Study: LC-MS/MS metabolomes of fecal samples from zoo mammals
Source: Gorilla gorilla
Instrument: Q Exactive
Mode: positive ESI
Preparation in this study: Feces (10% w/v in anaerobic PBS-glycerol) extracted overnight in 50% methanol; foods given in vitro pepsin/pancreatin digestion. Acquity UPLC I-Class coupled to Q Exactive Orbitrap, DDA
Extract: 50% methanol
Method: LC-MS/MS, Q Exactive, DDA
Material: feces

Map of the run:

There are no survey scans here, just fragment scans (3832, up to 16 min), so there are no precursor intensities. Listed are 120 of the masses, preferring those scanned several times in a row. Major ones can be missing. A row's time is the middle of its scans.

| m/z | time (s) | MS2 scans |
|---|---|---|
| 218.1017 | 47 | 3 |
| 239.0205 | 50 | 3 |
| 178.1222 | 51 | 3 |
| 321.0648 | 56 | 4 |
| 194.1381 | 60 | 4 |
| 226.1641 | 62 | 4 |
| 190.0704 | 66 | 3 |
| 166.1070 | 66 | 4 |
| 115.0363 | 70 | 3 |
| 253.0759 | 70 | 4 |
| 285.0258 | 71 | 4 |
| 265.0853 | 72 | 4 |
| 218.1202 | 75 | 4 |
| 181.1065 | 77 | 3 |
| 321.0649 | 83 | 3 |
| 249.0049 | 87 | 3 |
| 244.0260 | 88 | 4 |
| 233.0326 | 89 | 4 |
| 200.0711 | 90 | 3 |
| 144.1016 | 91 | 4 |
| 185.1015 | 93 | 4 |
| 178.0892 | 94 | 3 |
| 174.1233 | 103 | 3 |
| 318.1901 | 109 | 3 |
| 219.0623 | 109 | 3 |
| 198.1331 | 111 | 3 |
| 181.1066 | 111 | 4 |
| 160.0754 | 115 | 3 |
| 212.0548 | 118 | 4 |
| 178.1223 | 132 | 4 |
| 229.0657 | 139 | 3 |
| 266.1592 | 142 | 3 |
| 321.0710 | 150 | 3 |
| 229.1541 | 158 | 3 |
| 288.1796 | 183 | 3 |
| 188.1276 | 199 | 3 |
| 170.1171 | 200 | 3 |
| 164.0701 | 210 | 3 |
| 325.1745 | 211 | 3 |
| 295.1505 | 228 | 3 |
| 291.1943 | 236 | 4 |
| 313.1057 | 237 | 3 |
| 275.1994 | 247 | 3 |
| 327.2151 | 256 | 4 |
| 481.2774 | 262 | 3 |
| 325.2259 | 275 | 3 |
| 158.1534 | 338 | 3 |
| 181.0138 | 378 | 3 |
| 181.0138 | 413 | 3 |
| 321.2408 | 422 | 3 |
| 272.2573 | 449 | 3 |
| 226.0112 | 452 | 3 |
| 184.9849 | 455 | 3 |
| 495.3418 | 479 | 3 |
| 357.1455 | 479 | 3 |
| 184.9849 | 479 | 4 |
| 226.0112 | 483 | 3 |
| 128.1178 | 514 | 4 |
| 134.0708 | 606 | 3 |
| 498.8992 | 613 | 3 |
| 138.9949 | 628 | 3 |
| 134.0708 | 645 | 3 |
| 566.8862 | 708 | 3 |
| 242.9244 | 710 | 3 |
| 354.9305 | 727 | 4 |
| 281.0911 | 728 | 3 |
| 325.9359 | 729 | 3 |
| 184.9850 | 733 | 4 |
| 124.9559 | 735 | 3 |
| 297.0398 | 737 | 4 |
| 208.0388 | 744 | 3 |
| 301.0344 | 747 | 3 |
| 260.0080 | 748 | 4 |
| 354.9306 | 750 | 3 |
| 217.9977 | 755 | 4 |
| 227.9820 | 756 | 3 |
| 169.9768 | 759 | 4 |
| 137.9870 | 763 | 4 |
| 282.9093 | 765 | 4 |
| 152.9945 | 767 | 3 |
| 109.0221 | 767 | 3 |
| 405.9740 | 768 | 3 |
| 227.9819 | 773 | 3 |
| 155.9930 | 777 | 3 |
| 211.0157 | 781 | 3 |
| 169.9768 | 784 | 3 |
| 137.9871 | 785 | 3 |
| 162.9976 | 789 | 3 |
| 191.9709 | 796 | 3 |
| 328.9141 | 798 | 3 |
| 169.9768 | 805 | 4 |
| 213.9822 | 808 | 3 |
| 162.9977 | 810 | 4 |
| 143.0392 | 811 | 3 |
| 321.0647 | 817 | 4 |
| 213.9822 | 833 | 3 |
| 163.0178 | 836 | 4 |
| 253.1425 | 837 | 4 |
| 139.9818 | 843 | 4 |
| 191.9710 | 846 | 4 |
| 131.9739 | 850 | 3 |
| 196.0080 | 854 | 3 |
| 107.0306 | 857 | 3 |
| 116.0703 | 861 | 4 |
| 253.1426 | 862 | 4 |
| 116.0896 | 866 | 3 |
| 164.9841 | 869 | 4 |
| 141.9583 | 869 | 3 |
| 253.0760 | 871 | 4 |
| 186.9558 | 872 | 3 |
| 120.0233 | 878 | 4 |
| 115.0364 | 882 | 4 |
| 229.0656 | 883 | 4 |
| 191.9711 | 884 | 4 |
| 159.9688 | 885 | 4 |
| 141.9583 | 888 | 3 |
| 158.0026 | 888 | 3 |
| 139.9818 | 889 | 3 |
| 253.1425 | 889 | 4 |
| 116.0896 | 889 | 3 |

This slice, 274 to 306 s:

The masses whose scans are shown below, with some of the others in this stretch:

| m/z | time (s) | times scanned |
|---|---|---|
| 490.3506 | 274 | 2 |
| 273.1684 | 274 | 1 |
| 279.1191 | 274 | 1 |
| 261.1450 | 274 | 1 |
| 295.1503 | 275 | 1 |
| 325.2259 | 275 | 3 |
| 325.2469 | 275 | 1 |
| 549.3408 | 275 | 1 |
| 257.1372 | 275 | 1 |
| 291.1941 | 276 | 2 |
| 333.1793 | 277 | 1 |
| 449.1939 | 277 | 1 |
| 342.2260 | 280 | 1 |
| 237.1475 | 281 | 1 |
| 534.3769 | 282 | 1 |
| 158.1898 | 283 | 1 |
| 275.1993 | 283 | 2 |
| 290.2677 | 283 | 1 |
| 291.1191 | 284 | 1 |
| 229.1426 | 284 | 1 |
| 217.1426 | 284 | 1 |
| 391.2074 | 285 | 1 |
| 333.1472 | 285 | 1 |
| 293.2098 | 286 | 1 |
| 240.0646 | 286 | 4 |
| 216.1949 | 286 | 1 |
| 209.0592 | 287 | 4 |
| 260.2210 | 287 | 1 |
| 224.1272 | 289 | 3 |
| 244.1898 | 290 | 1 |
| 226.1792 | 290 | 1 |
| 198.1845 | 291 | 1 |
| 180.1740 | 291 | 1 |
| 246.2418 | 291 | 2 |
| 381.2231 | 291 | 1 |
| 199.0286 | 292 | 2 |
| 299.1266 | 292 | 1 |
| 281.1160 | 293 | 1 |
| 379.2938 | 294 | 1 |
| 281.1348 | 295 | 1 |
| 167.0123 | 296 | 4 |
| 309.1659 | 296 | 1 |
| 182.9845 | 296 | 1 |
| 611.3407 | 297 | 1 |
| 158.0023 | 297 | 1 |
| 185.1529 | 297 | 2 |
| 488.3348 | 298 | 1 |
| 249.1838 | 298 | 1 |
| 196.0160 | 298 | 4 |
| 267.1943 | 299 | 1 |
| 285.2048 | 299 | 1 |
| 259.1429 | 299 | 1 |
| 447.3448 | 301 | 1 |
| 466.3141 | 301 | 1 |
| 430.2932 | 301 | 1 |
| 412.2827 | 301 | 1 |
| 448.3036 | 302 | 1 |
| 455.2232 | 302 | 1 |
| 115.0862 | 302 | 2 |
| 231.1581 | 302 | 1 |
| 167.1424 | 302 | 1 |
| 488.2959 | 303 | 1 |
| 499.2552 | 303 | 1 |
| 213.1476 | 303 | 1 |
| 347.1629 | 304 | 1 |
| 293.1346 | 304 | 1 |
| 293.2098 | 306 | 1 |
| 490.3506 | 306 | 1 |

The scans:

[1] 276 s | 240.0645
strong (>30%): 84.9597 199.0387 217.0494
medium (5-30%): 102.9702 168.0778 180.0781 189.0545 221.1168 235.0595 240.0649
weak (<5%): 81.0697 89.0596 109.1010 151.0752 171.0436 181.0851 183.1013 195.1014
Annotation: Likely calcium adduct ion: CaC8H14N3O3+.

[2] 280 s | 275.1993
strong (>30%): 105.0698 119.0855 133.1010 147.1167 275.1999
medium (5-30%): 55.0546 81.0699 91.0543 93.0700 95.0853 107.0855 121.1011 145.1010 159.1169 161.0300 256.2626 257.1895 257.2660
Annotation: Ion formula C18H27O2+; adduct and structure open.
Fragment ions:
55.0546 C4H7+
81.0699 C6H9+
91.0543 C7H7+
93.0700 C7H9+
95.0853 C7H11+
105.0698 C8H9+
107.0855 C8H11+
119.0855 C9H11+
121.1011 C9H13+
133.1010 C10H13+
145.1010 C11H13+
147.1167 C11H15+
159.1169 C12H15+
257.1895 C18H25O+
275.1999 precursor

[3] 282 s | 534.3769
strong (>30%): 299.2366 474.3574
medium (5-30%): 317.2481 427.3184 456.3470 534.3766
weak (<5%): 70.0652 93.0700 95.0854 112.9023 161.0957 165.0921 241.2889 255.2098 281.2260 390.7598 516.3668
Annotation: Likely formula C31H51NO6 ([M+H]+, ion C31H52NO6+). Likely class: Steroids and steroid derivatives.
Fragment ions:
93.0700 C7H9+
281.2260 C21H29+
299.2366 C21H31O+
317.2481 C21H33O2+
456.3470 C29H46NO3+
474.3574 C29H48NO4+
516.3668 C31H50NO5+
534.3766 precursor

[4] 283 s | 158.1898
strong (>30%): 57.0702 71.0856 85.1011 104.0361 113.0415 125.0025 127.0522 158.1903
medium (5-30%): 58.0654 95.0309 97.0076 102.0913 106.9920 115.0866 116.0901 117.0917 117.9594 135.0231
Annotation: Ion formula C10H24N+; adduct and structure open.

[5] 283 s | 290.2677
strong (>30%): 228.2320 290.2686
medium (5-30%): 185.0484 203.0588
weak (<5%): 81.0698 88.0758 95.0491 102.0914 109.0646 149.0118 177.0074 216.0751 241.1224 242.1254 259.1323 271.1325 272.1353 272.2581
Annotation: [M+H]+ of C16H35NO3; probably 2-[decyl-[2-(2-hydroxyethoxy)ethyl]amino]ethanol, CCCCCCCCCCN(CCO)CCOCCO or a near isomer. Likely class: Organonitrogen compounds.
Fragment ions:
88.0758 C4H10NO+
95.0491 C6H7O+
102.0914 C5H12NO+
228.2320 C14H30NO+
272.2581 C16H34NO2+
290.2686 precursor

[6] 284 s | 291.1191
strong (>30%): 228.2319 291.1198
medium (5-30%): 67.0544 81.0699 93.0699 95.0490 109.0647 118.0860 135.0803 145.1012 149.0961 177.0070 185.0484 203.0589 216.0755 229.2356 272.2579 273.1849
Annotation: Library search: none. No formula scored well. Small ions: 149.0961 C10H13O+, 145.1012 C11H13+, 135.0803 C9H11O+, 118.0860 C5H12NO2+, 109.0647 C7H9O+, 95.0490 C6H7O+, 93.0699 C7H9+, 81.0699 C6H9+, 67.0544 C5H7+.

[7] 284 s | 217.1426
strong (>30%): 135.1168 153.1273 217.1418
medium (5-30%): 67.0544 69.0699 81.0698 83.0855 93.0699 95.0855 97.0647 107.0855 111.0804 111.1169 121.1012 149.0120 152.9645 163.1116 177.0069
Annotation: Likely Undecanedioic acid, O=C(O)CCCCCCCCCC(=O)O (C11H20O4, [M+H]+).
Fragment ions:
67.0544 C5H7+
69.0699 C5H9+
81.0698 C6H9+
83.0855 C6H11+
93.0699 C7H9+
95.0855 C7H11+
97.0647 C6H9O+
107.0855 C8H11+
111.0804 C7H11O+
111.1169 C8H15+
121.1012 C9H13+
135.1168 C10H15+
153.1273 C10H17O+
163.1116 C11H15O+
217.1418 precursor
Candidates for C11H20O4 [M+H]+, with the chance of each:
Undecanedioic acid, O=C(O)CCCCCCCCCC(=O)O, p=78%
not listed, p=22%

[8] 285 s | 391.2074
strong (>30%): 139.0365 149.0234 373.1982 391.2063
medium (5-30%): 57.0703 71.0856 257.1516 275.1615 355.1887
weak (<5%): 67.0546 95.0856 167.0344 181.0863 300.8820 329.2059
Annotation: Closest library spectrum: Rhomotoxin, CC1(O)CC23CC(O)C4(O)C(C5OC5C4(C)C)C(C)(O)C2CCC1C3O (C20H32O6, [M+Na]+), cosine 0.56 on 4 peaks; too weak to name it. Formula candidates: C20H32NaO6+, score 0.27. Mass differences fit H2O to 373.1982. Small ions: 71.0856 C5H11+, 57.0703 C4H9+.

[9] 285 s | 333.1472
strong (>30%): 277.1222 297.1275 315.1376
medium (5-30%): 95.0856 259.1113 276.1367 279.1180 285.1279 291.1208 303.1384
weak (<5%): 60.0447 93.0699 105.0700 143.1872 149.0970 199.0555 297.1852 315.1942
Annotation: Best ion formula, uncertain: C22H21O3+.
Fragment ions:
95.0856 C7H11+
149.0970 C10H13O+
259.1113 C19H15O+
277.1222 C19H17O2+
285.1279 C21H17O+
297.1275 C22H17O+
303.1384 C21H19O2+
315.1376 C22H19O2+

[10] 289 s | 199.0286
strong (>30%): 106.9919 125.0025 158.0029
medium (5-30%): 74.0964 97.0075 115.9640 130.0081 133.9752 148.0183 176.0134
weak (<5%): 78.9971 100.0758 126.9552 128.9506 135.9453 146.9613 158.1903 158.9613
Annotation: Likely inorganic or metal-containing ion. A better scan would help confirm this.

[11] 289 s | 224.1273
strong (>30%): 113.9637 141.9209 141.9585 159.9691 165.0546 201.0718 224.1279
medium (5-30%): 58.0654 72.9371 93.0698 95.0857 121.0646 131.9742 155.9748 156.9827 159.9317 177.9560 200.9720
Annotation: Best ion formula, uncertain: C12H18NO3+. The call may need more than this one scan. Some main peaks are unassigned, so the spectrum may be mixed.

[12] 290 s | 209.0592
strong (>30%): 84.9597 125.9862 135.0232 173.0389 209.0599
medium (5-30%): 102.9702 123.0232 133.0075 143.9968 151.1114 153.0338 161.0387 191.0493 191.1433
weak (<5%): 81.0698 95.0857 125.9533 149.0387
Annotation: Likely calcium adduct ion: CaC8H13N2O2+. A better scan would help confirm this.

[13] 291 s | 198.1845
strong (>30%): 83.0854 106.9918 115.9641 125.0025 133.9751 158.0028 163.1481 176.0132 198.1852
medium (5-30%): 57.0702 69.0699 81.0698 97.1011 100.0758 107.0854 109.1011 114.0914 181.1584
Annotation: Best ion formula, uncertain: C12H24NO+. Some main peaks are unassigned, so the spectrum may be mixed.

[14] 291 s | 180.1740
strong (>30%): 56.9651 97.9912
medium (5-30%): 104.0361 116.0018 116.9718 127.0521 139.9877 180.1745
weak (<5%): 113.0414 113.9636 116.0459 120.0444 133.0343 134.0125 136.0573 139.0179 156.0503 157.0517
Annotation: Best ion formula, uncertain: C12H22N+. Another ion of the same compound would help confirm this. Some main peaks are unassigned, so the spectrum may be mixed.

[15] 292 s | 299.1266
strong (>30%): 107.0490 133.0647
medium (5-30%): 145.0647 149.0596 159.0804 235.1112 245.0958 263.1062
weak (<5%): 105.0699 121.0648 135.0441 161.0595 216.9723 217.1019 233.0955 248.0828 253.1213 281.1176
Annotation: Neutral formula C18H18O4 ([M+H]+); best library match Enterolactone, SMILES O=C1OCC(Cc2cccc(O)c2)C1Cc1cccc(O)c1.
Fragment ions:
105.0699 C8H9+
107.0490 C7H7O+ (*Cc1cccc(O)c1)
121.0648 C8H9O+
133.0647 C9H9O+
135.0441 C8H7O2+
145.0647 C10H9O+
149.0596 C9H9O2+
159.0804 C11H11O+
161.0595 C10H9O2+
217.1019 C17H13+
233.0955 C17H13O+
235.1112 C17H15O+
245.0958 C18H13O+
253.1213 C17H17O2+
263.1062 C18H15O2+
281.1176 C18H17O3+

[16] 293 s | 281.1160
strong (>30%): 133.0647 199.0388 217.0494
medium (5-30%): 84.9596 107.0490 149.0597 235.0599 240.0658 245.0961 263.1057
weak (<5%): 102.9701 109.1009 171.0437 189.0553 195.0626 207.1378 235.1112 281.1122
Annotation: Elutes with scan 15, and together they fit one molecule, C18H18O4, as [M+H]+ there and [M+H-H2O]+ here. That would make the ion C18H17O3+.
Fragment ions:
107.0490 C7H7O+
133.0647 C9H9O+
149.0597 C9H9O2+
199.0388 C12H7O3+
245.0961 C18H13O+
263.1057 C18H15O2+

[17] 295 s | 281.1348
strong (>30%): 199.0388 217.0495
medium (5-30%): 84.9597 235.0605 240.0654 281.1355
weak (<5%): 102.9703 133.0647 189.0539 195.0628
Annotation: Best ion formula, uncertain: C13H22NaO5+. Another ion of the same compound would help confirm this. Some main peaks are unassigned, so the spectrum may be mixed.

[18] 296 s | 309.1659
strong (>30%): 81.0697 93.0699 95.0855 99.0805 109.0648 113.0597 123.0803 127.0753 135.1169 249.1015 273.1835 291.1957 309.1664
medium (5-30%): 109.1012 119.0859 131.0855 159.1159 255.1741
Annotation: Best ion formula, uncertain: C15H26NaO5+. The call may need more than this one scan.
Fragment ions:
81.0697 C6H9+
93.0699 C7H9+
95.0855 C7H11+
99.0805 C6H11O+
109.0648 C7H9O+
109.1012 C8H13+
113.0597 C6H9O2+
119.0859 C9H11+
123.0803 C8H11O+
127.0753 C7H11O2+
131.0855 C10H11+
135.1169 C10H15+
159.1159 C12H15+
309.1664 precursor

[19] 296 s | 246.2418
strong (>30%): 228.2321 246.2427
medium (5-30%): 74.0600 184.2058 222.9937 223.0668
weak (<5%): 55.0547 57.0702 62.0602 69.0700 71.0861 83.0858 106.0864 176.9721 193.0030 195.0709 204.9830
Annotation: Level 3: related to the [M+H]+ ion of N-(10-hydroxy-10-methylundecyl)acetamide, CC(=O)NCCCCCCCCCC(C)(C)O, with +H2 (+2.0157 Da). So [M+H]+ of C14H31NO2. Most simply two more hydrogens (a reduced form), position undetermined. The formula is firmer than the structure.
Fragment ions:
57.0702 C4H9+
62.0602 C2H8NO+
69.0700 C5H9+
71.0861 C5H11+
74.0600 C3H8NO+
83.0858 C6H11+
184.2058 C12H26N+
228.2321 C14H30NO+
246.2427 precursor

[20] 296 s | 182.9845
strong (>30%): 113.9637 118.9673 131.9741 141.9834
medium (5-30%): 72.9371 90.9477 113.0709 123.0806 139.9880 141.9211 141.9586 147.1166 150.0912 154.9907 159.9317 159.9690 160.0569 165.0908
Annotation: Likely inorganic or metal-containing ion.

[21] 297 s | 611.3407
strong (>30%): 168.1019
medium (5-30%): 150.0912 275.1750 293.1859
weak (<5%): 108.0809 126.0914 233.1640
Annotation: Best ion formula, uncertain: C33H47N4O7+. A better scan would help confirm this.
Fragment ions:
108.0809 C7H10N+
150.0912 C9H12NO+
168.1019 C9H14NO2+
275.1750 C16H23N2O2+
293.1859 C16H25N2O3+

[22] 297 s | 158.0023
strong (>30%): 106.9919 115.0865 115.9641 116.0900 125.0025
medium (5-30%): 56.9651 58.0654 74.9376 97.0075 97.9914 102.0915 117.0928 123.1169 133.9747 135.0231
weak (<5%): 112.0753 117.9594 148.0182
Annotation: Likely calcium adduct ion: CaC6H4N3+.

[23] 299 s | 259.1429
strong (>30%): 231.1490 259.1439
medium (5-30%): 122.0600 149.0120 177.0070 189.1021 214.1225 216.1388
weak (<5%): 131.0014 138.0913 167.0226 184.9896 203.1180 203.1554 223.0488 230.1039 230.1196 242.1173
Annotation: Best ion formula, uncertain: C15H19N2O2+.
Fragment ions:
122.0600 C7H8NO+
189.1021 C11H13N2O+
214.1225 C14H16NO+
216.1388 C14H18NO+
231.1490 C14H19N2O+
242.1173 C15H16NO2+
259.1439 precursor

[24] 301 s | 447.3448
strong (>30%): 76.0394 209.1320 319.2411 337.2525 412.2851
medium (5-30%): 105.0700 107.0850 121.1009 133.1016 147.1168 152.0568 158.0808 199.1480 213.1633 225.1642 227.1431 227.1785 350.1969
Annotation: Best ion formula, uncertain: C28H47O4+. A better scan would help confirm this. Some main peaks are unassigned, so the spectrum may be mixed.

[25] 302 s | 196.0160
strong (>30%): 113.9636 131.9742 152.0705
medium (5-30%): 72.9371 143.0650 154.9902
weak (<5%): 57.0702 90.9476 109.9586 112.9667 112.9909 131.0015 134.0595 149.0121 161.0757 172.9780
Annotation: Likely iron adduct ion: FeC6H10N3O+.

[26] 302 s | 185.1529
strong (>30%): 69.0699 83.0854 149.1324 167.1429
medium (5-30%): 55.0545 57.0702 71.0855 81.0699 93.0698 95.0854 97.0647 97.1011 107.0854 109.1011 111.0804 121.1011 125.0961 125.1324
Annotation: [M+H]+ of C11H20O2; probably delta-Undecalactone, CCCCCCC1CCCC(=O)O1 or a near isomer.
Fragment ions:
55.0545 C4H7+
57.0702 C4H9+
69.0699 C5H9+
71.0855 C5H11+
81.0699 C6H9+
83.0854 C6H11+
93.0698 C7H9+
95.0854 C7H11+
97.0647 C6H9O+
97.1011 C7H13+
107.0854 C8H11+
109.1011 C8H13+
111.0804 C7H11O+
121.1011 C9H13+
125.0961 C8H13O+
125.1324 C9H17+
149.1324 C11H17+
167.1429 C11H19O+
Candidates, with the chance of each:
delta-Undecalactone, CCCCCCC1CCCC(=O)O1 as [M+H]+, p=23%
3S-hydroxy-undecanoic acid, CCCCCCCCC(O)CC(=O)O as [M+H-H2O]+, p=5%
gamma-Undecalactone, CCCCCCCC1CCC(=O)O1 as [M+H]+, p=5%
CCCCCCC1(C)CCC(=O)O1 as [M+H]+, p=4%
not listed, p=63%

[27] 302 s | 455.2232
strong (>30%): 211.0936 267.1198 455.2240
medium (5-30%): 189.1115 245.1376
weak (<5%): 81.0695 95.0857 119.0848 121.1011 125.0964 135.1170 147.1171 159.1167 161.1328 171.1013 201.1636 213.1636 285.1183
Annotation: Best ion formula, uncertain: C21H36NaO9+.
Fragment ions:
119.0848 C9H11+
125.0964 C8H13O+
147.1171 C11H15+
189.1115 C9H17O4+
211.0936 C9H16NaO4+
245.1376 C12H21O5+
267.1198 C12H20NaO5+
285.1183 C10H21O9+
455.2240 precursor

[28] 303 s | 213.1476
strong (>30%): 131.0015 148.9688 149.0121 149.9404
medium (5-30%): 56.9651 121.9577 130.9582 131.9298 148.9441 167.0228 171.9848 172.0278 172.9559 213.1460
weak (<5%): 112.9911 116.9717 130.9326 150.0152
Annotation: Ion formula C12H21O3+; adduct and structure open. A better scan would help confirm this. Some main peaks are unassigned, so the spectrum may be mixed.

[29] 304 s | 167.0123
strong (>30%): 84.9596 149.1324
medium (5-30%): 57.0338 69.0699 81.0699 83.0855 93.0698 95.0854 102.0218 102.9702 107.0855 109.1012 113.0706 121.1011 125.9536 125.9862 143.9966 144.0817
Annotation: Likely calcium adduct ion: CaC5H7N2O2+.

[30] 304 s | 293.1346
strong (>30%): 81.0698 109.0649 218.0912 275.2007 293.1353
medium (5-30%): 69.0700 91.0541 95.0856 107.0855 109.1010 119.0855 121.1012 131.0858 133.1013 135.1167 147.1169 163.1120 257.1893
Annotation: Best ion formula, uncertain: C14H22NaO5+.
Fragment ions:
69.0700 C5H9+
81.0698 C6H9+
91.0541 C7H7+
95.0856 C7H11+
107.0855 C8H11+
109.0649 C7H9O+
109.1010 C8H13+
119.0855 C9H11+
121.1012 C9H13+
131.0858 C10H11+
133.1013 C10H13+
135.1167 C10H15+
147.1169 C11H15+
163.1120 C11H15O+
218.0912 C11H15NaO3+•
293.1353 precursor

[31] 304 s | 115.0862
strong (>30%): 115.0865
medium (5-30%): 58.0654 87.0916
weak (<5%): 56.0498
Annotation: [M+H]+ of C5H10N2O; best candidate, uncertain: 1,3-Dimethyl-2-imidazolidinone, CN1CCN(C)C1=O.
Fragment ions:
56.0498 C3H6N+
58.0654 C3H8N+
87.0916 C4H11N2+
115.0865 precursor
Candidates for C5H10N2O [M+H]+, with the chance of each:
1,3-Dimethyl-2-imidazolidinone, CN1CCN(C)C1=O, p=68%
1-methylpiperazin-2-one, CN1CCNCC1=O, p=7%
not listed, p=25%

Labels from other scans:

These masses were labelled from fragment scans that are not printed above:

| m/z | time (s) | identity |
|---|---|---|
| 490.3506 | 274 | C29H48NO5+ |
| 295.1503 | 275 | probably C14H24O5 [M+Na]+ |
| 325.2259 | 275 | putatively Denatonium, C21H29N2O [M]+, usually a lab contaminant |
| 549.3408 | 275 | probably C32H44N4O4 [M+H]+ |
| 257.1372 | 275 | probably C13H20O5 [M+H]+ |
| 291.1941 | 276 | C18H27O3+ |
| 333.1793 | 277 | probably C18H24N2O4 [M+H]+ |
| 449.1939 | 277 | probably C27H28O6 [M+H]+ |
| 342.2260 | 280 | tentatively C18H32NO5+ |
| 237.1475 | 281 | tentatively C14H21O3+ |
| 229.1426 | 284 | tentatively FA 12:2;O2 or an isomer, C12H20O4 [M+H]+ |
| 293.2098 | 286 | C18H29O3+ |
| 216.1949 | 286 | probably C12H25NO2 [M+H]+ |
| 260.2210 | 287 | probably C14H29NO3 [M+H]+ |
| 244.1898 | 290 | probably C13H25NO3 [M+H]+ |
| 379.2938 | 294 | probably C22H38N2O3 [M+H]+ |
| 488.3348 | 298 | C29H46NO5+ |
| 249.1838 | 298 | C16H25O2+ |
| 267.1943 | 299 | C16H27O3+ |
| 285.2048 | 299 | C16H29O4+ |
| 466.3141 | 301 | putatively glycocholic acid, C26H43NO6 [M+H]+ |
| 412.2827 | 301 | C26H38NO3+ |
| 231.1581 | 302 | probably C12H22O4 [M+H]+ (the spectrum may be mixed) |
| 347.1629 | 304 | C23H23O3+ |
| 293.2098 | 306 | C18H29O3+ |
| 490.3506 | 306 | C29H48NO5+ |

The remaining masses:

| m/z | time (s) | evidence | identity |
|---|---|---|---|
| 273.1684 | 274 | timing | probably [M+H]+ of the molecule that gives 295.1503 (C14H24O5) |
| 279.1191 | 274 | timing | probably [M+Na]+ of the molecule that gives 257.1372 (C13H20O5) |
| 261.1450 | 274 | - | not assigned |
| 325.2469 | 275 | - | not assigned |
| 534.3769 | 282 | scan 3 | probably C31H51NO6 [M+H]+ |
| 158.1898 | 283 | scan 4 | probably C10H24N+ |
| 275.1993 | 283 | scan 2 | C18H27O2+ |
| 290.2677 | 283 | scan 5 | likely 2-[decyl-[2-(2-hydroxyethoxy)ethyl]amino]ethanol or an isomer, C16H35NO3 [M+H]+, usually a lab contaminant |
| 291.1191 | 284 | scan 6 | not assigned |
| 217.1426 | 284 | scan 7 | likely Undecanedioic acid, C11H20O4 [M+H]+ |
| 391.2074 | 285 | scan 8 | not assigned |
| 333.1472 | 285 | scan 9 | tentatively C22H21O3+ |
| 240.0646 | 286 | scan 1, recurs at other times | probably a calcium adduct ion (perhaps background, or a peak's tail) |
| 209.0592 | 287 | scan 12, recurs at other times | probably a calcium adduct ion (perhaps background, or a peak's tail) |
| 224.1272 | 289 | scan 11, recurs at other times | tentatively C12H18NO3+ (the spectrum may be mixed) (perhaps background, or a peak's tail) |
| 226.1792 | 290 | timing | probably [M+H-H2O]+ of the molecule that gives 244.1898 (C13H25NO3) |
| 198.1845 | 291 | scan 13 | tentatively C12H24NO+ (the spectrum may be mixed) |
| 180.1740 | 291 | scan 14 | tentatively C12H22N+ (the spectrum may be mixed) |
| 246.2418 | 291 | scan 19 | probably C14H31NO2 [M+H]+ |
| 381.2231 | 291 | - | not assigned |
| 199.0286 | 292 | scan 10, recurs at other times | probably an inorganic or metal-containing ion (perhaps background, or a peak's tail) |
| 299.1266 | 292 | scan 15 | putatively Enterolactone, C18H18O4 [M+H]+ |
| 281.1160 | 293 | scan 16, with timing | probably [M+H-H2O]+ of the molecule that gives 299.1266 (putatively Enterolactone) |
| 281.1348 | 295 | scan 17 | tentatively C13H22NaO5+ (the spectrum may be mixed) |
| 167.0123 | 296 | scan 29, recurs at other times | probably a calcium adduct ion (perhaps background, or a peak's tail) |
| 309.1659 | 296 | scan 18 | tentatively C15H26NaO5+ |
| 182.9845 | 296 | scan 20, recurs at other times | probably an inorganic or metal-containing ion (perhaps background, or a peak's tail) |
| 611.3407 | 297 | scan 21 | tentatively C33H47N4O7+ |
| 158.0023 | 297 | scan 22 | probably a calcium adduct ion |
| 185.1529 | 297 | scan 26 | likely delta-Undecalactone or an isomer, C11H20O2 [M+H]+ |
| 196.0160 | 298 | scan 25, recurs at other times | probably an iron adduct ion (perhaps background, or a peak's tail) |
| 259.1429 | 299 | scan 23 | tentatively C15H19N2O2+ |
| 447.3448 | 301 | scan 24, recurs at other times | tentatively C28H47O4+ (the spectrum may be mixed) (perhaps background, or a peak's tail) |
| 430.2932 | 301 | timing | probably [M+H-2H2O]+ of the molecule that gives 466.3141 (putatively glycocholic acid) |
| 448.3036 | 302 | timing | probably [M+H-H2O]+ of the molecule that gives 466.3141 (putatively glycocholic acid) |
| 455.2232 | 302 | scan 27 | tentatively C21H36NaO9+ |
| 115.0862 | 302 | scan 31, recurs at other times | tentatively 1,3-Dimethyl-2-imidazolidinone, C5H10N2O [M+H]+ (perhaps background, or a peak's tail) |
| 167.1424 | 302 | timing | probably [M+H-H2O]+ of the molecule that gives 185.1529 (likely delta-Undecalactone or an isomer) |
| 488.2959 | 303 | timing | probably [M+Na]+ of the molecule that gives 466.3141 (putatively glycocholic acid) |
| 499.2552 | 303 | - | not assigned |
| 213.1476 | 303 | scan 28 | probably C12H21O3+ (the spectrum may be mixed) |
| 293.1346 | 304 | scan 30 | tentatively C14H22NaO5+ |

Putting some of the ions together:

- At 275 s, 2 masses probably come from one molecule, C14H24O5: 295.1503 [M+Na]+ and 273.1684 [M+H]+.
- At 275 s, 2 masses probably come from one molecule, C13H20O5: 257.1372 [M+H]+ and 279.1191 [M+Na]+.
- At 290 s, 2 masses probably come from one molecule, C13H25NO3: 244.1898 [M+H]+ and 226.1792 [M+H-H2O]+.
- At 292 s, 2 masses probably come from one molecule, putatively Enterolactone (C18H18O4): 299.1266 [M+H]+ and 281.1160 [M+H-H2O]+.
- At 297 s, 2 masses probably come from one molecule, likely delta-Undecalactone or an isomer (C11H20O2): 185.1529 [M+H]+ and 167.1424 [M+H-H2O]+.
- At 301 s, 4 masses probably come from one molecule, putatively glycocholic acid (C26H43NO6): 466.3141 [M+H]+, 488.2959 [M+Na]+, 448.3036 [M+H-H2O]+ and 430.2932 [M+H-2H2O]+.